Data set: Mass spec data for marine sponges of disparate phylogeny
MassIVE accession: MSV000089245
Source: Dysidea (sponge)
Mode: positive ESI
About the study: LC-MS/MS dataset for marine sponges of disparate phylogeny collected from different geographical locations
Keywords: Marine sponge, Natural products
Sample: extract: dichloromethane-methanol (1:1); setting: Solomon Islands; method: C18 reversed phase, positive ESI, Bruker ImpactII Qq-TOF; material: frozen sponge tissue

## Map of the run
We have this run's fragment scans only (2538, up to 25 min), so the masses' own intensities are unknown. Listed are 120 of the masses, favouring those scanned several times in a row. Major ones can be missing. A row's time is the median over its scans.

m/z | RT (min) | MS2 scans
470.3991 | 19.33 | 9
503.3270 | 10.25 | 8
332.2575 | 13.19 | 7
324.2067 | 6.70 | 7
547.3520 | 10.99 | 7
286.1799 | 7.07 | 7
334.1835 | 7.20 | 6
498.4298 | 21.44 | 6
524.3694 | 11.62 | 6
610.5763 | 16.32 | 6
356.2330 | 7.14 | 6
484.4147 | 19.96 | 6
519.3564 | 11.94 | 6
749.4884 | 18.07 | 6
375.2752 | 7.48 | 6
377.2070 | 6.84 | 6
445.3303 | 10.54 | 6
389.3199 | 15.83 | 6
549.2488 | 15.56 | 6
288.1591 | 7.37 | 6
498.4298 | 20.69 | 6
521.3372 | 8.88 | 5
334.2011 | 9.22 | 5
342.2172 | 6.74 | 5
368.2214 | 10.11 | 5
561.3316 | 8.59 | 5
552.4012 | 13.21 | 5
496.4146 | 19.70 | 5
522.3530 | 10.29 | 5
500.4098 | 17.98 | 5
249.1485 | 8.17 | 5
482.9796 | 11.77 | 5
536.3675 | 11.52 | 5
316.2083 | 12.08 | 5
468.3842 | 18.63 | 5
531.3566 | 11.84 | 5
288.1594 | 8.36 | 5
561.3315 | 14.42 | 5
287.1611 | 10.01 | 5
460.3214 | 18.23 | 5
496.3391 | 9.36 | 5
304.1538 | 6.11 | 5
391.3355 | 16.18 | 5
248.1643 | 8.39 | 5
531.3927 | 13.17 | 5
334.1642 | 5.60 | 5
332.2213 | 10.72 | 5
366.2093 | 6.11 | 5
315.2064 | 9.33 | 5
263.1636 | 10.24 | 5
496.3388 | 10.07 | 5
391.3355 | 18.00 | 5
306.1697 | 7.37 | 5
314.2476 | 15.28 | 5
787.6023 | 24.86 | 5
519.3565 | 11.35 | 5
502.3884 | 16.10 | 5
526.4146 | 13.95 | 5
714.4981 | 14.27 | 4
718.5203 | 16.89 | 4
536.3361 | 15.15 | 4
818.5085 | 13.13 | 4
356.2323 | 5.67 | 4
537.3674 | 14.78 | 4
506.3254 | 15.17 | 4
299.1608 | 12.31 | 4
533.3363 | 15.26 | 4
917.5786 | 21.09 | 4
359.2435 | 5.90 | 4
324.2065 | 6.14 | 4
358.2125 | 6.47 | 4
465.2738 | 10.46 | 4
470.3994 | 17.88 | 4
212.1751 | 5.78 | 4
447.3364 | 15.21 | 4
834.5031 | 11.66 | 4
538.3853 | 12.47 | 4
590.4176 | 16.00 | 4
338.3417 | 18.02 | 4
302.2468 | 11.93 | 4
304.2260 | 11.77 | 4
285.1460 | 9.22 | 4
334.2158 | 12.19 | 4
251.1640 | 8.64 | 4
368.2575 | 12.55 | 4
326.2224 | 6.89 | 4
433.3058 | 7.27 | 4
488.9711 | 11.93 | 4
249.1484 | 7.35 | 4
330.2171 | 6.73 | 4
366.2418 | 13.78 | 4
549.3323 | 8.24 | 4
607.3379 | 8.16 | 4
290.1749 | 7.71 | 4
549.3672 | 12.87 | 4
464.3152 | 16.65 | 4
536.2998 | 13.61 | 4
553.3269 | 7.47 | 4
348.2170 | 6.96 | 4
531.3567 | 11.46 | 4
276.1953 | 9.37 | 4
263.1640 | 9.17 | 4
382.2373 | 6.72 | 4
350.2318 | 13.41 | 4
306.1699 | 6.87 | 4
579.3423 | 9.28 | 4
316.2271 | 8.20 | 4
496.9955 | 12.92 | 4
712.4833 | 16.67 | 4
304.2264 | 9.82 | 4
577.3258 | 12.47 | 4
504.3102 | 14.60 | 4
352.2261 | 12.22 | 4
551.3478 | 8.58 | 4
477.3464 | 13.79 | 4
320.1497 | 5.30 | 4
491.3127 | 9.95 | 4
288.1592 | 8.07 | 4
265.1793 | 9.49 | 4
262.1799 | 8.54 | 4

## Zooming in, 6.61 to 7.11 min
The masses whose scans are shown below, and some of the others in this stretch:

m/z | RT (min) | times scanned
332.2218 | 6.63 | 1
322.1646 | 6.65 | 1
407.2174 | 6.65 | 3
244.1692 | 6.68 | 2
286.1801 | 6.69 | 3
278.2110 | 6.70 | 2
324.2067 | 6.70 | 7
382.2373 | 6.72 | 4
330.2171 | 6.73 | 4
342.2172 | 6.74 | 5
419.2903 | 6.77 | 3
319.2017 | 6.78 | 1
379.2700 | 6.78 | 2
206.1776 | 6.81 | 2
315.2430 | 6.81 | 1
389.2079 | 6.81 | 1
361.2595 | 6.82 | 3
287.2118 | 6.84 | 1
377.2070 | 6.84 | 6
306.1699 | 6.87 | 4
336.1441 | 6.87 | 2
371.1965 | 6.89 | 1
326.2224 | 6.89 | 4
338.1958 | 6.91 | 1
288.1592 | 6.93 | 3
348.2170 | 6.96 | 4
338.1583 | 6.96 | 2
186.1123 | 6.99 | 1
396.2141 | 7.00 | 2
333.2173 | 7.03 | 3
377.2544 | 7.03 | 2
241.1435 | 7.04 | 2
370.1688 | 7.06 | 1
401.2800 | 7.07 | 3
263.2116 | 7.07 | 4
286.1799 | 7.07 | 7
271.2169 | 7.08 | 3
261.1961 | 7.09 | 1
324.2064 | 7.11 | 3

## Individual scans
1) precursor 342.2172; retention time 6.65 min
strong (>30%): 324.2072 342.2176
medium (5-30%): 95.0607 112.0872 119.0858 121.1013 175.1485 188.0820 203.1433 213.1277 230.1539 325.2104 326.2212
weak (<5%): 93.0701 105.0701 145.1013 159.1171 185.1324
C20H28N3O2+; most likely C20H27N3O2 as [M+H]+. No structure assigned. Estimated probability 0.81.
Annotated peaks:
- 93.0701: C7H9+
- 95.0607: C5H7N2+
- 105.0701: C8H9+
- 112.0872: C5H10N3+
- 119.0858: C9H11+
- 145.1013: C11H13+ (C9H15N3O2 lost)
- 159.1171: C12H15+ (C8H13N3O2 lost)
- 175.1485: C13H19+ (C7H9N3O2 lost)
- 185.1324: C14H17+ (C6H11N3O2 lost)
- 188.0820: C10H10N3O+ (C10H18O lost)
- 203.1433: C14H19O+ (C6H9N3O lost)
- 213.1277: C15H17O+ (C5H11N3O lost)
- 230.1539: C15H20NO+ (C5H8N2O lost)
- 324.2072: C20H26N3O+ (H2O lost)
- 342.2176: C20H28N3O2+ precursor

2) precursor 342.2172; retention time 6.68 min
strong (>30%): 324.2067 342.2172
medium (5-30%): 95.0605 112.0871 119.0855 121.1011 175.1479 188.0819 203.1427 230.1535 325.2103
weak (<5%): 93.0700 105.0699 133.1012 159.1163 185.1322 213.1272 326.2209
C20H28N3O2+; most likely C20H27N3O2 as [M+H]+. No structure assigned. Estimated probability 0.81.
Annotated peaks:
- 93.0700: C7H9+
- 95.0605: C5H7N2+
- 105.0699: C8H9+
- 112.0871: C5H10N3+
- 119.0855: C9H11+
- 133.1012: C10H13+
- 159.1163: C12H15+ (C8H13N3O2 lost)
- 175.1479: C13H19+ (C7H9N3O2 lost)
- 185.1322: C14H17+ (C6H11N3O2 lost)
- 188.0819: C10H10N3O+ (C10H18O lost)
- 203.1427: C14H19O+ (C6H9N3O lost)
- 213.1272: C15H17O+ (C5H11N3O lost)
- 230.1535: C15H20NO+ (C5H8N2O lost)
- 324.2067: C20H26N3O+ (H2O lost)
- 342.2172: C20H28N3O2+ precursor

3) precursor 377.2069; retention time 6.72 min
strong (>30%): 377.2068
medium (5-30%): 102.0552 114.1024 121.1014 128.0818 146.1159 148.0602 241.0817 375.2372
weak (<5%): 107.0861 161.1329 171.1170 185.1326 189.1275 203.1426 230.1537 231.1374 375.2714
Fragments with one fitting formula: 171.1170 C13H15+, 161.1329 C12H17+, 114.1024 C5H12N3+, 107.0861 C8H11+, 102.0552 C4H8NO2+. No confident formula. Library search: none.

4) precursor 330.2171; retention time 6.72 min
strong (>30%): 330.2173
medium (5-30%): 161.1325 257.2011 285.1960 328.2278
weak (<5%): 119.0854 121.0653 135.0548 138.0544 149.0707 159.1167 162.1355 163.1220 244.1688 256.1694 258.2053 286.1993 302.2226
Losses from the precursor: CH3NO to 285.1960. Fragments with one fitting formula: 163.1220 C10H15N2+, 161.1325 C12H17+, 159.1167 C12H15+, 121.0653 C8H9O+, 119.0854 C9H11+. Tentative formulas, best first: C19H28N3O2+ 0.33. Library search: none.

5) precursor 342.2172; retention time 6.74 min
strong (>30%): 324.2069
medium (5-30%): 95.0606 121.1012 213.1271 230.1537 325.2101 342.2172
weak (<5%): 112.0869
C20H28N3O2+; most likely C20H27N3O2 as [M+H]+. No structure assigned. Estimated probability 0.82.
Annotated peaks:
- 95.0606: C5H7N2+
- 213.1271: C15H17O+ (C5H11N3O lost)
- 230.1537: C15H20NO+ (C5H8N2O lost)
- 324.2069: C20H26N3O+ (H2O lost)
- 342.2172: C20H28N3O2+ precursor

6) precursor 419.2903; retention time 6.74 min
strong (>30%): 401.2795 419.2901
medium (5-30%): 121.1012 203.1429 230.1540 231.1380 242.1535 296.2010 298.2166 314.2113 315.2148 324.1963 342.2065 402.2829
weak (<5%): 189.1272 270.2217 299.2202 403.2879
The ion is C24H39N2O4+. Estimated probability 0.94.
Annotated peaks:
- 189.1272: C13H17O+
- 203.1429: C14H19O+
- 230.1540: C15H20NO+ (C9H19NO3 lost)
- 231.1380: C15H19O2+ (C9H20N2O2 lost)
- 242.1535: C16H20NO+ (C8H19NO3 lost)
- 270.2217: C19H28N+ (C5H11NO4 lost)
- 298.2166: C20H28NO+ (C4H11NO3 lost)
- 314.2113: C20H28NO2+ (C4H11NO2 lost)
- 324.1963: C21H26NO2+
- 342.2065: C21H28NO3+
- 401.2795: C24H37N2O3+ (H2O lost)
- 419.2901: C24H39N2O4+ precursor

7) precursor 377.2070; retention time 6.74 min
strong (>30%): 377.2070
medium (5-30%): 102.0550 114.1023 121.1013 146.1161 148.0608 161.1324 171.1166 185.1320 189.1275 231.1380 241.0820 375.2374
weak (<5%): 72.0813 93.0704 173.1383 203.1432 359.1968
Losses from the precursor: H2O to 359.1968. Fragments with one fitting formula: 171.1166 C13H15+, 161.1324 C12H17+, 114.1023 C5H12N3+, 102.0550 C4H8NO2+, 93.0704 C7H9+, 72.0813 C4H10N+. No confident formula. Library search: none.

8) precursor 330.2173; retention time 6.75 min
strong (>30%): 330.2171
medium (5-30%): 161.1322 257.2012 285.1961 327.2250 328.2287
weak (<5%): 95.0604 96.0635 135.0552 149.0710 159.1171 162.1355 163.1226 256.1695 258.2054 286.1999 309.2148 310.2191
Losses from the precursor: CH3NO to 285.1961. Fragments with one fitting formula: 163.1226 C10H15N2+, 161.1322 C12H17+, 159.1171 C12H15+, 95.0604 C5H7N2+. No confident formula. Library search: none.

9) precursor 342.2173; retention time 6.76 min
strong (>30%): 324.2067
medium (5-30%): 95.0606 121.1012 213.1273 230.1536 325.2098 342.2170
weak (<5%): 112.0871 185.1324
C20H28N3O2+; most likely C20H27N3O2 as [M+H]+. No structure assigned. Estimated probability 0.82.
Annotated peaks:
- 95.0606: C5H7N2+
- 213.1273: C15H17O+ (C5H11N3O lost)
- 230.1536: C15H20NO+ (C5H8N2O lost)
- 324.2067: C20H26N3O+ (H2O lost)
- 342.2170: C20H28N3O2+ precursor

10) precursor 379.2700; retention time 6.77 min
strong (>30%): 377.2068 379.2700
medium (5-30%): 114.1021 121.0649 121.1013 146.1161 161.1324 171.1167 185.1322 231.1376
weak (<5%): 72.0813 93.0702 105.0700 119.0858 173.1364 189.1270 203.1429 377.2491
Ion formula probably C20H35N4O3+. This ion alone may not settle the call.

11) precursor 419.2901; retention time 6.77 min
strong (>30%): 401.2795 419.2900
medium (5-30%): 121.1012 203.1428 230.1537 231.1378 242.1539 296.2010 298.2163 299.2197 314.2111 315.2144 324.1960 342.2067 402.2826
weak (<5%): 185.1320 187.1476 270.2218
The ion is C24H39N2O4+. Estimated probability 0.94.
Annotated peaks:
- 185.1320: C14H17+
- 187.1476: C14H19+
- 203.1428: C14H19O+
- 230.1537: C15H20NO+ (C9H19NO3 lost)
- 231.1378: C15H19O2+ (C9H20N2O2 lost)
- 242.1539: C16H20NO+ (C8H19NO3 lost)
- 270.2218: C19H28N+ (C5H11NO4 lost)
- 298.2163: C20H28NO+ (C4H11NO3 lost)
- 314.2111: C20H28NO2+ (C4H11NO2 lost)
- 324.1960: C21H26NO2+
- 342.2067: C21H28NO3+
- 401.2795: C24H37N2O3+ (H2O lost)
- 419.2900: C24H39N2O4+ precursor

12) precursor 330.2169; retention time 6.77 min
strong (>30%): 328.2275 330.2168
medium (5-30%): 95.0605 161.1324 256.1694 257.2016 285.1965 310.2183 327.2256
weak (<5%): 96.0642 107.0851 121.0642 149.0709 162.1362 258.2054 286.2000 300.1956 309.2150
Losses from the precursor: CH3NO to 285.1965. Fragments with one fitting formula: 161.1324 C12H17+, 107.0851 C8H11+, 95.0605 C5H7N2+. No confident formula. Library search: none.

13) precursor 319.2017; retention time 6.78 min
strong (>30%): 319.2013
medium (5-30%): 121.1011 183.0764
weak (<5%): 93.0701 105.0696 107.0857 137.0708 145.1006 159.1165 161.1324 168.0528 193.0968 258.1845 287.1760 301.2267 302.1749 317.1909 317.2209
Formula only (level 4): C18H26N2O3, [M+H]+.
Annotated peaks:
- 93.0701: C7H9+
- 105.0696: C8H9+
- 107.0857: C8H11+
- 137.0708: C7H9N2O+ (C11H18O2 lost)
- 145.1006: C11H13+ (C7H14N2O3 lost)
- 159.1165: C12H15+ (C6H12N2O3 lost)
- 161.1324: C12H17+ (C6H10N2O3 lost)
- 168.0528: C7H8N2O3+•
- 183.0764: C8H11N2O3+ (C10H16 lost)
- 193.0968: C10H13N2O2+ (C8H14O lost)
- 258.1845: C17H24NO+ (CH3NO2 lost)
- 287.1760: C17H23N2O2+ (CH4O lost)
- 302.1749: C18H24NO3+ (NH3 lost)
- 319.2013: C18H27N2O3+ precursor

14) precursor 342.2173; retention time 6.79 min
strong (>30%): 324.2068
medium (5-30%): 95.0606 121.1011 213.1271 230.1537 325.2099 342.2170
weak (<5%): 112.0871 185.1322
C20H28N3O2+; most likely C20H27N3O2 as [M+H]+. No structure assigned. Estimated probability 0.82.
Annotated peaks:
- 95.0606: C5H7N2+
- 213.1271: C15H17O+ (C5H11N3O lost)
- 230.1537: C15H20NO+ (C5H8N2O lost)
- 324.2068: C20H26N3O+ (H2O lost)
- 342.2170: C20H28N3O2+ precursor

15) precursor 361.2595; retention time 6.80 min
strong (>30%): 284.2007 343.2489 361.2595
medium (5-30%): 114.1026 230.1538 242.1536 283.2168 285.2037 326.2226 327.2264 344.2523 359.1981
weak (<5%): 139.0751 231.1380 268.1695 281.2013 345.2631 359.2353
C20H33N4O2+; most likely C20H32N4O2 as [M+H]+. No structure assigned. Estimated probability 0.81.
Annotated peaks:
- 114.1026: C5H12N3+
- 139.0751: C8H11O2+
- 230.1538: C15H20NO+ (C5H13N3O lost)
- 231.1380: C15H19O2+ (C5H14N4 lost)
- 242.1536: C16H20NO+ (C4H13N3O lost)
- 268.1695: C18H22NO+
- 281.2013: C19H25N2+
- 283.2168: C19H27N2+ (CH6N2O2 lost)
- 284.2007: C19H26NO+ (CH7N3O lost)
- 326.2226: C20H28N3O+ (H2O + NH3 lost)
- 343.2489: C20H31N4O+ (H2O lost)
- 361.2595: C20H33N4O2+ precursor
Candidates for C20H32N4O2 [M+H]+, with the chance of each:
- C=C1CCCC2(C)CC3(O)C(=C(C)C(=O)N3CCCCNC(=N)N)CC12 (in silico) (0.07)
- CC1=CC2CC3(O)C(=CC(=O)N3CCCCNC(=N)N)C(C)(C)C2CC1 (in silico) (0.03)
- something else (0.90)

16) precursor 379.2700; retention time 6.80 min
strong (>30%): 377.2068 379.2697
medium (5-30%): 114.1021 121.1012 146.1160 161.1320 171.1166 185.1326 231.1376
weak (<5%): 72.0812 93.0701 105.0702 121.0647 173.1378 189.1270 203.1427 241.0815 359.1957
Ion formula probably C20H35N4O3+. This ion alone may not settle the call.

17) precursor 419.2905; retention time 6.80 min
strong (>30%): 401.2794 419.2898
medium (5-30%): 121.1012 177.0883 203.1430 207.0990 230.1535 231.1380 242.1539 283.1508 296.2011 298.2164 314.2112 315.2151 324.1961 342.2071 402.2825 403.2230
The ion is C24H39N2O4+. Estimated probability 0.94.
Annotated peaks:
- 203.1430: C14H19O+
- 230.1535: C15H20NO+ (C9H19NO3 lost)
- 231.1380: C15H19O2+ (C9H20N2O2 lost)
- 242.1539: C16H20NO+ (C8H19NO3 lost)
- 298.2164: C20H28NO+ (C4H11NO3 lost)
- 314.2112: C20H28NO2+ (C4H11NO2 lost)
- 324.1961: C21H26NO2+
- 342.2071: C21H28NO3+
- 401.2794: C24H37N2O3+ (H2O lost)
- 419.2898: C24H39N2O4+ precursor

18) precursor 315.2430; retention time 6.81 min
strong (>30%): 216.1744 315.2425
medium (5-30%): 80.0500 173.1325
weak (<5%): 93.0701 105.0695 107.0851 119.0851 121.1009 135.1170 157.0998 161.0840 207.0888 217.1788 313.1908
Ion formula probably C20H31N2O+. Estimated probability 0.61.
Annotated peaks:
- 80.0500: C5H6N+
- 93.0701: C7H9+
- 105.0695: C8H9+
- 107.0851: C8H11+
- 119.0851: C9H11+ (C11H20N2O lost)
- 161.0840: C10H11NO+•
- 173.1325: C13H17+ (C7H14N2O lost)
- 216.1744: C15H22N+ (C5H9NO lost)
- 315.2425: C20H31N2O+ precursor

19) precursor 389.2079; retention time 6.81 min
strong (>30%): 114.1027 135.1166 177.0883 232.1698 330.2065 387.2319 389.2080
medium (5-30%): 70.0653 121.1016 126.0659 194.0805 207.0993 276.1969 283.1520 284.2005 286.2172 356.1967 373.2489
Fragments with one fitting formula: 126.0659 C5H8N3O+, 70.0653 C4H8N+. Commonly read as 70.0653 (proline immonium), though other structures fit. No confident formula. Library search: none.

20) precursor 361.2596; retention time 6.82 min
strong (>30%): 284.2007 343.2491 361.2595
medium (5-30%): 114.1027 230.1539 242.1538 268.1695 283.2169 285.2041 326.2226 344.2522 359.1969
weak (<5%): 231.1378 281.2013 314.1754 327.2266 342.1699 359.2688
C20H33N4O2+; most likely C20H32N4O2 as [M+H]+. No structure assigned. Estimated probability 0.81.
Annotated peaks:
- 114.1027: C5H12N3+
- 230.1539: C15H20NO+ (C5H13N3O lost)
- 231.1378: C15H19O2+ (C5H14N4 lost)
- 242.1538: C16H20NO+ (C4H13N3O lost)
- 268.1695: C18H22NO+
- 281.2013: C19H25N2+
- 283.2169: C19H27N2+ (CH6N2O2 lost)
- 284.2007: C19H26NO+ (CH7N3O lost)
- 326.2226: C20H28N3O+ (H2O + NH3 lost)
- 343.2491: C20H31N4O+ (H2O lost)
- 361.2595: C20H33N4O2+ precursor
Candidates for C20H32N4O2 [M+H]+, with the chance of each:
- C=C1CCCC2(C)CC3(O)C(=C(C)C(=O)N3CCCCNC(=N)N)CC12 (in silico) (0.07)
- CC1=CC2CC3(O)C(=CC(=O)N3CCCCNC(=N)N)C(C)(C)C2CC1 (in silico) (0.03)
- something else (0.90)

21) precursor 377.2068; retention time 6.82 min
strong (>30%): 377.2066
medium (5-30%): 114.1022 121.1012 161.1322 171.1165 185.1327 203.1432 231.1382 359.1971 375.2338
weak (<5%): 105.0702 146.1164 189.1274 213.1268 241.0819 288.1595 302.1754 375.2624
Losses from the precursor: H2O to 359.1971, C2H5NO2 to 302.1754. Fragments with one fitting formula: 171.1165 C13H15+, 161.1322 C12H17+, 114.1022 C5H12N3+, 105.0702 C8H9+. No confident formula. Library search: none.

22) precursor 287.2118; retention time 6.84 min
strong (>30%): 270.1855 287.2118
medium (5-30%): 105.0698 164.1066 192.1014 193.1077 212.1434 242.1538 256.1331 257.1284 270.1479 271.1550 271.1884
Ion formula probably C18H27N2O+. Estimated probability 0.64.
Annotated peaks:
- 105.0698: C8H9+ (C10H18N2O lost)
- 164.1066: C10H14NO+ (C8H13N lost)
- 212.1434: C15H18N+ (C3H9NO lost)
- 242.1538: C16H20NO+ (C2H7N lost)
- 270.1855: C18H24NO+ (NH3 lost)
- 287.2118: C18H27N2O+ precursor
Candidates for C18H26N2O [M+H]+, with the chance of each:
- 2-(3,3-dimethyl-4H-isoquinolin-1-yl)-5-methylhexanamide, CC(C)CCC(C(N)=O)C1=NC(C)(C)Cc2ccccc21 (0.17)
- something else (0.83)

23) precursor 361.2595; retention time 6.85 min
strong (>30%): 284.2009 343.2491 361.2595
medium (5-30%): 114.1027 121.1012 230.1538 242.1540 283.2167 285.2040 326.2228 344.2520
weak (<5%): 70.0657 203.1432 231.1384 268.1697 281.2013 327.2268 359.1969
C20H33N4O2+; most likely C20H32N4O2 as [M+H]+. No structure assigned. Estimated probability 0.80.
Annotated peaks:
- 70.0657: C4H8N+
- 114.1027: C5H12N3+
- 203.1432: C14H19O+ (C6H14N4O lost)
- 230.1538: C15H20NO+ (C5H13N3O lost)
- 231.1384: C15H19O2+ (C5H14N4 lost)
- 242.1540: C16H20NO+ (C4H13N3O lost)
- 268.1697: C18H22NO+
- 281.2013: C19H25N2+
- 283.2167: C19H27N2+ (CH6N2O2 lost)
- 284.2009: C19H26NO+ (CH7N3O lost)
- 326.2228: C20H28N3O+ (H2O + NH3 lost)
- 343.2491: C20H31N4O+ (H2O lost)
- 361.2595: C20H33N4O2+ precursor
Candidates for C20H32N4O2 [M+H]+, with the chance of each:
- C=C1CCCC2(C)CC3(O)C(=C(C)C(=O)N3CCCCNC(=N)N)CC12 (in silico) (0.07)
- CC1=CC2CC3(O)C(=CC(=O)N3CCCCNC(=N)N)C(C)(C)C2CC1 (in silico) (0.03)
- something else (0.90)

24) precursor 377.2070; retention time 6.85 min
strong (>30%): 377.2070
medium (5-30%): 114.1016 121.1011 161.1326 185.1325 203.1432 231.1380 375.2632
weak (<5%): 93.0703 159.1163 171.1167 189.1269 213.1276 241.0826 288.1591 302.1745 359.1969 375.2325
Losses from the precursor: H2O to 359.1969, C2H5NO2 to 302.1745. Fragments with one fitting formula: 171.1167 C13H15+, 161.1326 C12H17+, 159.1163 C12H15+, 114.1016 C5H12N3+, 93.0703 C7H9+. No confident formula. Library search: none.

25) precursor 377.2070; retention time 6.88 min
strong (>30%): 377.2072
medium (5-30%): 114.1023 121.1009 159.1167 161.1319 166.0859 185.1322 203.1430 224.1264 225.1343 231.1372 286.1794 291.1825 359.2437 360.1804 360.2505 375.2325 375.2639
Losses from the precursor: NH3 to 360.1804. Fragments with one fitting formula: 161.1319 C12H17+, 159.1167 C12H15+, 114.1023 C5H12N3+. No confident formula. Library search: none.

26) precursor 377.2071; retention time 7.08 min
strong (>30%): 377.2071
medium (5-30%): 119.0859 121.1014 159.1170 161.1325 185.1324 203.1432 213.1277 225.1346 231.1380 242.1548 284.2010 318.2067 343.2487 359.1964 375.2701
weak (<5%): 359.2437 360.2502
The ion is C20H29N2O5+. This ion alone may not settle the call. Estimated probability 0.92.
Annotated peaks:
- 119.0859: C9H11+
- 159.1170: C12H15+
- 161.1325: C12H17+
- 185.1324: C14H17+ (C6H12N2O5 lost)
- 203.1432: C14H19O+ (C6H10N2O4 lost)
- 213.1277: C15H17O+ (C5H12N2O4 lost)
- 225.1346: C12H19NO3+•
- 231.1380: C15H19O2+ (C5H10N2O3 lost)
- 284.2010: C19H26NO+ (CH3NO4 lost)
- 318.2067: C19H28NO3+ (CHNO2 lost)
- 359.1964: C20H27N2O4+ (H2O lost)
- 377.2071: C20H29N2O5+ precursor

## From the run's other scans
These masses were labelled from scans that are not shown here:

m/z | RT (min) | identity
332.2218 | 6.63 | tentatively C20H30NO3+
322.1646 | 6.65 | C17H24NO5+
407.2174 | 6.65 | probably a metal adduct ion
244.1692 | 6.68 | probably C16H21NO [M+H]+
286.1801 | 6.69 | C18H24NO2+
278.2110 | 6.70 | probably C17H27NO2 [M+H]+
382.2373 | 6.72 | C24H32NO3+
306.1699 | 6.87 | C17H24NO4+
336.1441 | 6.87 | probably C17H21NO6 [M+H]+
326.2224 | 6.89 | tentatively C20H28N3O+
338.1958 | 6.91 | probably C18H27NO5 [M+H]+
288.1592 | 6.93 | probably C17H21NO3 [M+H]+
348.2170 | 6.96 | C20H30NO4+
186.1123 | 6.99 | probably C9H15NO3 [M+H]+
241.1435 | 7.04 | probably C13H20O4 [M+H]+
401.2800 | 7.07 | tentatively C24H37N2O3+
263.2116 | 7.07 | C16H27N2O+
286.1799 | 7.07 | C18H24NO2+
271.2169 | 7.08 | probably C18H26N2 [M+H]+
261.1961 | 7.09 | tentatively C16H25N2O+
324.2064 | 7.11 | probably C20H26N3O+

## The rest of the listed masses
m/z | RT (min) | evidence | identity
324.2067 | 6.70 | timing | probably [M+H-H2O]+ of the molecule that gives 342.2172 (C20H27N3O2)
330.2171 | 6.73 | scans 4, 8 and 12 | not assigned
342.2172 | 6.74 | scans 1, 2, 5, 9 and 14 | probably C20H27N3O2 [M+H]+
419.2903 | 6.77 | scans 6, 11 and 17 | C24H39N2O4+
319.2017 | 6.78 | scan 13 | probably C18H26N2O3 [M+H]+
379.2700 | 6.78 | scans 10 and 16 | tentatively C20H35N4O3+
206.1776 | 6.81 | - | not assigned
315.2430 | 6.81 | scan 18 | tentatively C20H31N2O+
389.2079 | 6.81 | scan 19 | not assigned
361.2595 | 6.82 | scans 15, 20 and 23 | probably C20H32N4O2 [M+H]+
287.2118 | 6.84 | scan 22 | tentatively C18H27N2O+
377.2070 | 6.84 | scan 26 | probably C20H29N2O5+
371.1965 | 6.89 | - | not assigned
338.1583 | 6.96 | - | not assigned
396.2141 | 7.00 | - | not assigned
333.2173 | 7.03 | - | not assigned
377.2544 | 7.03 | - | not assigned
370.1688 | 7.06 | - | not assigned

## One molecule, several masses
- At 6.74 min, 2 masses probably come from one molecule, C20H27N3O2: 342.2172 [M+H]+ and 324.2067 [M+H-H2O]+.